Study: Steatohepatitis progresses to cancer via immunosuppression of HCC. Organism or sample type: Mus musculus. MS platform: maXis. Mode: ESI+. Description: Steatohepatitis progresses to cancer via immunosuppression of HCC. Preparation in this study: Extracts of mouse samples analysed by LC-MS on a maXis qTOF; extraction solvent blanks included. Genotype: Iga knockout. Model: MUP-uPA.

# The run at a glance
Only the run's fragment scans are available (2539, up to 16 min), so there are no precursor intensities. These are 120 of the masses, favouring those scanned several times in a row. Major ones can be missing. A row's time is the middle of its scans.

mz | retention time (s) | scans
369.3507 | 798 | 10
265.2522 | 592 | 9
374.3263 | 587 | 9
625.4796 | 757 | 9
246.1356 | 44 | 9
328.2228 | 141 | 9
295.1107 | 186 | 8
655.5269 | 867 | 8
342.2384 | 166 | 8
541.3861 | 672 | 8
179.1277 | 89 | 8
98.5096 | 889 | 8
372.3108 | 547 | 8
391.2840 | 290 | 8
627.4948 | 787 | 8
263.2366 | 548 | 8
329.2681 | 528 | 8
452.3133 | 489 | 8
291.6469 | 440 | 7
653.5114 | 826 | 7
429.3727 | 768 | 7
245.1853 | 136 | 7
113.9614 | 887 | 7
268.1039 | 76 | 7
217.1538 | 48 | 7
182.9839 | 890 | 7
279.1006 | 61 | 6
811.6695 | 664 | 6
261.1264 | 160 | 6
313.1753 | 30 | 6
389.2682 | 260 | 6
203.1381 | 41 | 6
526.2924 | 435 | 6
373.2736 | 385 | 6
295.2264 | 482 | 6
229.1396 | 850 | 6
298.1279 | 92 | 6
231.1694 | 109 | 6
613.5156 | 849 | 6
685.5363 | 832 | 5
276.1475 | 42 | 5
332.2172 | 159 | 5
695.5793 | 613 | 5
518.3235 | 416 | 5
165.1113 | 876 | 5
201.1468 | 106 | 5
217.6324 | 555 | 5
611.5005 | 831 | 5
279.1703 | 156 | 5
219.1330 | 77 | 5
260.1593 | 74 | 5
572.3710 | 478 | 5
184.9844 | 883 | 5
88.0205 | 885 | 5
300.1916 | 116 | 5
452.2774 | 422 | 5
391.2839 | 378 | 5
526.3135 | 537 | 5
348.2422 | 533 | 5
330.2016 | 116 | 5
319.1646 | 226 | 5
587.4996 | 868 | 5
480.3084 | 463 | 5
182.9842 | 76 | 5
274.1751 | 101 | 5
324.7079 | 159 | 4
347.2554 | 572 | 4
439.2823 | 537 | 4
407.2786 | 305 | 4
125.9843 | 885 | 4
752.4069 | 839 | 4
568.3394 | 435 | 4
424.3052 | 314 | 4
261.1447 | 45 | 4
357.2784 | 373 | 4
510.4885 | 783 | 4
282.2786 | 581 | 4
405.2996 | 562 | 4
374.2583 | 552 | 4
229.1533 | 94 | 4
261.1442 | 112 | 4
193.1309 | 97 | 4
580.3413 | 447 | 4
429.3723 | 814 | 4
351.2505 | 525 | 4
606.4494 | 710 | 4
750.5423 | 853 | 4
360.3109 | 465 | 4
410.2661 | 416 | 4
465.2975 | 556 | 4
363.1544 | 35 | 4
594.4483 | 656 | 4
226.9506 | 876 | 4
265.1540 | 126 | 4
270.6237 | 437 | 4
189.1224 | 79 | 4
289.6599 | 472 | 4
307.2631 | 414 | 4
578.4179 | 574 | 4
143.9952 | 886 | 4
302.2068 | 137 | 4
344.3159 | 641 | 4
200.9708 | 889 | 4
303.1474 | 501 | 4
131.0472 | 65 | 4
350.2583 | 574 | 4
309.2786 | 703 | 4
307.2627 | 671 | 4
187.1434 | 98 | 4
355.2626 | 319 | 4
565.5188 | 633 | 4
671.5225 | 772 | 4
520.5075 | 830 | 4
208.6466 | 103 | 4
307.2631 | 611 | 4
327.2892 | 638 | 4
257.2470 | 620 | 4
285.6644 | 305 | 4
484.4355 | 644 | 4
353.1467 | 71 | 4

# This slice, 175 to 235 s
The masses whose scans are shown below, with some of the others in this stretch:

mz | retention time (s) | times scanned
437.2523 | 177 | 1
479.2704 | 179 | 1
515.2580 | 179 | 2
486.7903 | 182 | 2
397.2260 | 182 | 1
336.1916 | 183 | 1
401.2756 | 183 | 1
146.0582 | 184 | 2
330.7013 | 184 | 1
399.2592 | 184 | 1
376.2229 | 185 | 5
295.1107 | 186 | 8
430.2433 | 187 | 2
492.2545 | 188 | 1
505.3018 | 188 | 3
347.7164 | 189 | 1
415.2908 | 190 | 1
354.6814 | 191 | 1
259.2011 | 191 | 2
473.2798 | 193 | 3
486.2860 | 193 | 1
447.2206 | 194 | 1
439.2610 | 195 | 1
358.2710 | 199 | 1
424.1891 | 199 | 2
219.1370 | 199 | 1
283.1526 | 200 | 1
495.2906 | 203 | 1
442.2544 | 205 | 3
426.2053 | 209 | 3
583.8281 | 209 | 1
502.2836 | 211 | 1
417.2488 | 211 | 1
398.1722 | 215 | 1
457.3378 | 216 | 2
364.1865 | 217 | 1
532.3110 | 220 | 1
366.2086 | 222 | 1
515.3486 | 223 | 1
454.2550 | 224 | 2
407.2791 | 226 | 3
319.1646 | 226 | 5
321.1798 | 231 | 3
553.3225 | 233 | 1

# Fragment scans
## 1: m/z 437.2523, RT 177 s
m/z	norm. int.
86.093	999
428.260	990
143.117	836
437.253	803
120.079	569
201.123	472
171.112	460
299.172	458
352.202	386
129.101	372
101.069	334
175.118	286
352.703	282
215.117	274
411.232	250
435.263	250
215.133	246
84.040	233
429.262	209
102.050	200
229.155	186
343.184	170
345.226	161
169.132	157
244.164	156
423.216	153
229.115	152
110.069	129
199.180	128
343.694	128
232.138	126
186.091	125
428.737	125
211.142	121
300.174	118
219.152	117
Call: Fragments with one fitting formula: 171.112 C8H15N2O2+, 143.117 C7H15N2O+.

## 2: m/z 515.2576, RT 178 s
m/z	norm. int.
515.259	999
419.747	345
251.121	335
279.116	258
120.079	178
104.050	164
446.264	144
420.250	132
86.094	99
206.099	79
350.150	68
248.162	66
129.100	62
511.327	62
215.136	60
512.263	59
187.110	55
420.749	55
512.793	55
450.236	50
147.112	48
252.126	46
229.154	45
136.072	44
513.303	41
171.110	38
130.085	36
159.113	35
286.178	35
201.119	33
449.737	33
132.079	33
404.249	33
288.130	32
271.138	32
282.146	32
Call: Fragments with one fitting formula: 132.079 C9H10N+, 130.085 C6H12NO2+.

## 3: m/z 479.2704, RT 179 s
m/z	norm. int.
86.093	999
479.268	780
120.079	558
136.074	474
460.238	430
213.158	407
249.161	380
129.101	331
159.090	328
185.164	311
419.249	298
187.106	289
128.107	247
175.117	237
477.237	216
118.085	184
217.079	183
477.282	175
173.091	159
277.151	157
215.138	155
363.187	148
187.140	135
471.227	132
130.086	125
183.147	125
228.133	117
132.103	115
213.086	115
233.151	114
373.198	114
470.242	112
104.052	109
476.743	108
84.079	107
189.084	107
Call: Neutral losses: C2H4O2 to 419.249. Fragments with one fitting formula: 159.090 C10H11N2+, 130.086 C6H12NO2+, 128.107 C7H14NO+, 120.079 C8H10N+, 118.085 C5H12NO2+. Commonly read as 159.090 (tryptophan immonium), 120.079 (phenylalanine immonium), though other structures fit.

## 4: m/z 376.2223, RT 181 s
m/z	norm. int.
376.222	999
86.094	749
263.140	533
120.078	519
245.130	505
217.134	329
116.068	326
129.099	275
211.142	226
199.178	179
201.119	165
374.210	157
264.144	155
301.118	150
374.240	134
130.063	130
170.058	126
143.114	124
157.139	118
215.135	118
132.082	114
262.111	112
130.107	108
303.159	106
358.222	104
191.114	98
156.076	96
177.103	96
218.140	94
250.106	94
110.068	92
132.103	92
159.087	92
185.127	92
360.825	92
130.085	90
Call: Best ion formula, uncertain: C20H30N3O4+.

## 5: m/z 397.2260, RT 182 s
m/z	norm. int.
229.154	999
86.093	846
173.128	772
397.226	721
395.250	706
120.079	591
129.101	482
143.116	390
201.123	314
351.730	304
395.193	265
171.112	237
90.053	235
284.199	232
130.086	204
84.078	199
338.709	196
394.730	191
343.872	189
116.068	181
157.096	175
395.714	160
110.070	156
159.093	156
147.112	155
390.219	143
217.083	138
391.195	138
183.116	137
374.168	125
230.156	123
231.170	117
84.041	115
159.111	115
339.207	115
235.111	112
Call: Fragments with one fitting formula: 171.112 C8H15N2O2+, 157.096 C7H13N2O2+, 147.112 C6H15N2O2+, 130.086 C6H12NO2+.

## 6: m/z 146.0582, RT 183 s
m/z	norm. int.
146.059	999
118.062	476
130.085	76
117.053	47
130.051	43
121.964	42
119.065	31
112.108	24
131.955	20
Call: Neutral losses: CO to 118.062.

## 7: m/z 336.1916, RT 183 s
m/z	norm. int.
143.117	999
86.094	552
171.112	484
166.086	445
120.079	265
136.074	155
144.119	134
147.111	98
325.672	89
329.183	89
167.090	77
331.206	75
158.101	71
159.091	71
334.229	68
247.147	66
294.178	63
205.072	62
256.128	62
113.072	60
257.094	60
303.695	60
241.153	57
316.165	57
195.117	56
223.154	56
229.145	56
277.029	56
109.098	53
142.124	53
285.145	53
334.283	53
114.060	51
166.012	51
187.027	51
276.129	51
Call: C17H26N3O4+; most likely C17H25N3O4 as [M+H]+. No structure assigned. A better scan would help confirm this. Estimated probability 0.76.
Fragment ions: 143.117 C7H15N2O+; 147.111 C6H15N2O2+; 159.091 C10H11N2+; 166.012 C7H4NO4+; 166.086 C9H12NO2+; 171.112 C8H15N2O2+; 241.153 C12H21N2O3+ (loss of C5H5NO); 256.128 C11H18N3O4+ (loss of C6H8); 294.178 C15H24N3O3+ (loss of C2H2O)
Structure candidates for C17H25N3O4 [M+H]+, most likely first: Gly-Leu-Phe, CC(C)CC(NC(=O)CN)C(=O)NC(Cc1ccccc1)C(=O)O: 18%; Leu-Gly-Phe, CC(C)CC(N)C(=O)NCC(=O)NC(Cc1ccccc1)C(=O)O: 11%; Ile-Gly-Phe, CCC(C)C(N)C(=O)NCC(=O)NC(Cc1ccccc1)C(=O)O: 3%; Gly-Ile-Phe, CCC(C)C(NC(=O)CN)C(=O)NC(Cc1ccccc1)C(=O)O: 3%; not listed: 65%

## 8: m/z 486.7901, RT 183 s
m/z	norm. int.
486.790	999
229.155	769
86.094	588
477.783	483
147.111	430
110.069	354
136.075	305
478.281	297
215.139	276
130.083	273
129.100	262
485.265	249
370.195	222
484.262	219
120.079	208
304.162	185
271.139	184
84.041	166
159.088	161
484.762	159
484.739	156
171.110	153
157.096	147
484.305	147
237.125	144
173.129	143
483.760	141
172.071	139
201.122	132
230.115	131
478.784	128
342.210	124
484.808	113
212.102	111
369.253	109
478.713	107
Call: Fragments with one fitting formula: 157.096 C7H13N2O2+, 147.111 C6H15N2O2+.

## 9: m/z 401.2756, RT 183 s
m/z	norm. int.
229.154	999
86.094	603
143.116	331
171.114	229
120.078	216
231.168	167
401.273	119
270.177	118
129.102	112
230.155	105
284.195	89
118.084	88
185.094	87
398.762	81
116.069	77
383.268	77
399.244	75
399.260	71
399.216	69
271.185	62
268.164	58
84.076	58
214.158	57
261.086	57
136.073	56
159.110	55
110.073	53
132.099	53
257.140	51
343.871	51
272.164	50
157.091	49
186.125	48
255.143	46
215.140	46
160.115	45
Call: Ion formula C19H37N4O5+; adduct and structure open. A better scan would help confirm this.

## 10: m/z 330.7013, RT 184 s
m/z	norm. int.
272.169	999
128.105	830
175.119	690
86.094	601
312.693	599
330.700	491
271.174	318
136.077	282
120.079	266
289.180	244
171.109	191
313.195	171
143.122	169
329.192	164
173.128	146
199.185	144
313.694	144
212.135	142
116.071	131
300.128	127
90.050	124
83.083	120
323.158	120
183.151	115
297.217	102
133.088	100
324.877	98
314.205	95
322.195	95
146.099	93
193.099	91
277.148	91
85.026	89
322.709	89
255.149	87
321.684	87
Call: Fragments with one fitting formula: 120.079 C8H10N+, 116.071 C5H10NO2+. Commonly read as 120.079 (phenylalanine immonium), though other structures fit.

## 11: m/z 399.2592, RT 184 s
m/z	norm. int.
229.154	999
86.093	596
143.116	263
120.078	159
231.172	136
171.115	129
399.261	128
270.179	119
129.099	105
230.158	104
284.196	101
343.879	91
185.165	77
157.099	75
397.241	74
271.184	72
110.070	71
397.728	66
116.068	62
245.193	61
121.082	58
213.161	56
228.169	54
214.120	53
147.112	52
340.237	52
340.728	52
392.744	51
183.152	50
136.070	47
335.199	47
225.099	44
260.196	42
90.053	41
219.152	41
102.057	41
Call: C19H35N4O5+; most likely C19H34N4O5 as [M+H]+. No structure assigned. A better scan would help confirm this. Estimated probability 0.91.
Fragment ions: 110.070 C5H8N3+; 136.070 C3H10N3O3+; 143.116 C7H15N2O+; 147.112 C6H15N2O2+; 228.169 C11H22N3O2+; 229.154 C11H21N2O3+; 231.172 C16H23O+; 270.179 C13H24N3O3+; 284.196 C14H26N3O3+; 399.261 C19H35N4O5+ (precursor)
Structure candidates for C19H34N4O5 [M+H]+, most likely first: CCC(C)C(NC(=O)C1CCCN1C(=O)C(NC(=O)C(C)N)C(C)C)C(=O)O: 11%; not listed: 89%

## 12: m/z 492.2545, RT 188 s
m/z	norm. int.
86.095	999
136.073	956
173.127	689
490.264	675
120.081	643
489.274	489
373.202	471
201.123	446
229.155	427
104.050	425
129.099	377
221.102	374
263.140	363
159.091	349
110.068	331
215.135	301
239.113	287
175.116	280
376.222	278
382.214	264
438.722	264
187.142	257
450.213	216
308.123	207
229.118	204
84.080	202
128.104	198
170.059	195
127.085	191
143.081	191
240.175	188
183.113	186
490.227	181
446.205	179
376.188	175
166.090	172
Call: Fragments with one fitting formula: 159.091 C10H11N2+, 143.081 C6H11N2O2+, 120.081 C8H10N+, 86.095 C5H12N+, 84.080 C5H10N+. Commonly read as 159.091 (tryptophan immonium), 120.081 (phenylalanine immonium), 86.095 (leucine or isoleucine immonium), though other structures fit.

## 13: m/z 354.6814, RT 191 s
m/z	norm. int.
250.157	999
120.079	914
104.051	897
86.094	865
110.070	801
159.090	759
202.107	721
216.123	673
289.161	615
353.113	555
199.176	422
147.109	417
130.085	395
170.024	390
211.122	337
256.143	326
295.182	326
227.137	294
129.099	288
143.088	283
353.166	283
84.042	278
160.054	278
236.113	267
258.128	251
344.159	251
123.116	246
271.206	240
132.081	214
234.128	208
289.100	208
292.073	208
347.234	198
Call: Fragments with one fitting formula: 132.081 C9H10N+, 123.116 C9H15+, 120.079 C8H10N+, 110.070 C5H8N3+. Commonly read as 120.079 (phenylalanine immonium), 110.070 (histidine immonium), though other structures fit.

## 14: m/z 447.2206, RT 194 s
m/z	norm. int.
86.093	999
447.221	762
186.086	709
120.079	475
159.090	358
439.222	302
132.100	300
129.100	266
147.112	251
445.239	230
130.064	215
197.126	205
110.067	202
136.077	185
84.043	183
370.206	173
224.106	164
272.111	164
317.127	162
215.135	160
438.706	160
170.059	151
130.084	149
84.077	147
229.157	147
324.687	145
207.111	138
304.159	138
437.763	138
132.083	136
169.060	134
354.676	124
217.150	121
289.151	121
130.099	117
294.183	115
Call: Best ion formula, uncertain: C20H32N4NaO6+. This ion alone may not settle the call. Estimated probability 0.78.
Fragment ions: 84.043 C4H6NO+; 110.067 C3H9N3Na+; 120.079 C6H11NNa+; 130.064 C9H8N+; 132.100 C6H14NO2+; 147.112 C6H15N2O2+; 159.090 C10H11N2+; 169.060 C7H9N2O3+; 170.059 C11H8NO+; 186.086 C7H12N3O3+; 197.126 C8H18N2NaO2+; 207.111 C11H15N2O2+; 215.135 C8H20N2NaO3+; 224.106 C15H14NO+; 229.157 C16H21O+; 272.111 C12H18NO6+; 289.151 C14H22N2NaO3+; 370.206 C19H29N3NaO3+ (loss of CH3NO3); 447.221 C20H32N4NaO6+ (precursor)

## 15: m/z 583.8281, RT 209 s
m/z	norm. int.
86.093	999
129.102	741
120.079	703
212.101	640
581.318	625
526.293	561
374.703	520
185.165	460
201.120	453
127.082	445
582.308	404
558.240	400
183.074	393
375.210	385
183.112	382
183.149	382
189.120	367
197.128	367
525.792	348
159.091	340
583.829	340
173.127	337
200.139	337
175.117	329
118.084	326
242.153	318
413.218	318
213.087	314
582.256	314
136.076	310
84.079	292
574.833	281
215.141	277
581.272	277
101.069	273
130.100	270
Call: Fragments with one fitting formula: 159.091 C10H11N2+, 136.076 C8H10NO+, 129.102 C6H13N2O+, 120.079 C8H10N+. Commonly read as 159.091 (tryptophan immonium), 136.076 (tyrosine immonium), 120.079 (phenylalanine immonium), though other structures fit.

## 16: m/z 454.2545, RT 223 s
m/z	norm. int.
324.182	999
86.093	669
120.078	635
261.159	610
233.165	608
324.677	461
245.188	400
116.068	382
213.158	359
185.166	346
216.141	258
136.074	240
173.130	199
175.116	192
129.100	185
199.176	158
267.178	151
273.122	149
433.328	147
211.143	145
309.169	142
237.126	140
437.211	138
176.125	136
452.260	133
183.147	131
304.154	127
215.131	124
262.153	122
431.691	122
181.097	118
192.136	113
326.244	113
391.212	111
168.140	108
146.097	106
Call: Best ion formula, uncertain: C22H36N3O7+.

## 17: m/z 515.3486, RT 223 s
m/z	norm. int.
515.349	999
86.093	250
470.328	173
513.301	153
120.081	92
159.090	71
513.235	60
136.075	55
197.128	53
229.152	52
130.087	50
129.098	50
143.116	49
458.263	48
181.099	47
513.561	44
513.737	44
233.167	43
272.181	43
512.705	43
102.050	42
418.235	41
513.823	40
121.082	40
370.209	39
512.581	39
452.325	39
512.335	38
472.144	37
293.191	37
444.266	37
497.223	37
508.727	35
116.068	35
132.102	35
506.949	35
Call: Fragments with one fitting formula: 159.090 C10H11N2+, 136.075 C8H10NO+, 120.081 C8H10N+. Commonly read as 159.090 (tryptophan immonium), 136.075 (tyrosine immonium), 120.081 (phenylalanine immonium), though other structures fit.

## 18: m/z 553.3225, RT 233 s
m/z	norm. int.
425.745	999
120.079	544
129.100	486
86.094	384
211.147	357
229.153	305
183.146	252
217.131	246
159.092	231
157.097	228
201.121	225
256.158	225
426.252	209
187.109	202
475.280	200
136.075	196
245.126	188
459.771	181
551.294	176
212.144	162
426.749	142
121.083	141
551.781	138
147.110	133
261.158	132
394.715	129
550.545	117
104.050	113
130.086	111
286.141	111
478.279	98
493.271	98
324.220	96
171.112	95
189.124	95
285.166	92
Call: Fragments with one fitting formula: 136.075 C8H10NO+, 130.086 C6H12NO2+, 120.079 C8H10N+. Commonly read as 136.075 (tyrosine immonium), 120.079 (phenylalanine immonium), though other structures fit.

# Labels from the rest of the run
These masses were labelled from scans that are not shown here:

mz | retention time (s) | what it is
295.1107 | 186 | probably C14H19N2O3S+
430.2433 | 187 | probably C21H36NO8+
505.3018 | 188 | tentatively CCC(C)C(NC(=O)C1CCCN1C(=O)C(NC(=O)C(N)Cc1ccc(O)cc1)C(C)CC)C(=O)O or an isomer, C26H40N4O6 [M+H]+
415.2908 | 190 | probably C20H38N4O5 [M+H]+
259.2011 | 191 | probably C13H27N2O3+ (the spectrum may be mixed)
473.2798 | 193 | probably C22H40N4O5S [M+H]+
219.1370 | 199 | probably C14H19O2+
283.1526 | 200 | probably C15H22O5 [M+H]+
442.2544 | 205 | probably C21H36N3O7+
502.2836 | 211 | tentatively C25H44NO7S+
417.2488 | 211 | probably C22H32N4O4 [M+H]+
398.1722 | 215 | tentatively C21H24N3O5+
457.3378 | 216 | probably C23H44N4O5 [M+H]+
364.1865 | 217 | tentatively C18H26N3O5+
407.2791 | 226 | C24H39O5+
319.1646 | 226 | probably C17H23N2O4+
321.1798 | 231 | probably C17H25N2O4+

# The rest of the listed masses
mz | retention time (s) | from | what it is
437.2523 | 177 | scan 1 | no label
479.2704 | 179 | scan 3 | no label
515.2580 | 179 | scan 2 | no label
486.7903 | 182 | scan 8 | no label
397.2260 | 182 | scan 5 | no label
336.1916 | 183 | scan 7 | probably C17H25N3O4 [M+H]+
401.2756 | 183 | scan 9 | probably C19H37N4O5+
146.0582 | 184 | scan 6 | no label
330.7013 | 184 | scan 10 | no label
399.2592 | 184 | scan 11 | probably C19H34N4O5 [M+H]+
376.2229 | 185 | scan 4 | tentatively C20H30N3O4+
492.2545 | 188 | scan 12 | no label
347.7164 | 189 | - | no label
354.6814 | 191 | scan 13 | no label
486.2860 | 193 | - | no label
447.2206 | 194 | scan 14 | tentatively C20H32N4NaO6+
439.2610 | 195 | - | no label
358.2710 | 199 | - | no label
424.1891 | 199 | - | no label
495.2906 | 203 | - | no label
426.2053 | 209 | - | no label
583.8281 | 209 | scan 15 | no label
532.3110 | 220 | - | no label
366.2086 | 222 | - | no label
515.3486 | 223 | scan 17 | no label
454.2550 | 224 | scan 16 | tentatively C22H36N3O7+
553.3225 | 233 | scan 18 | no label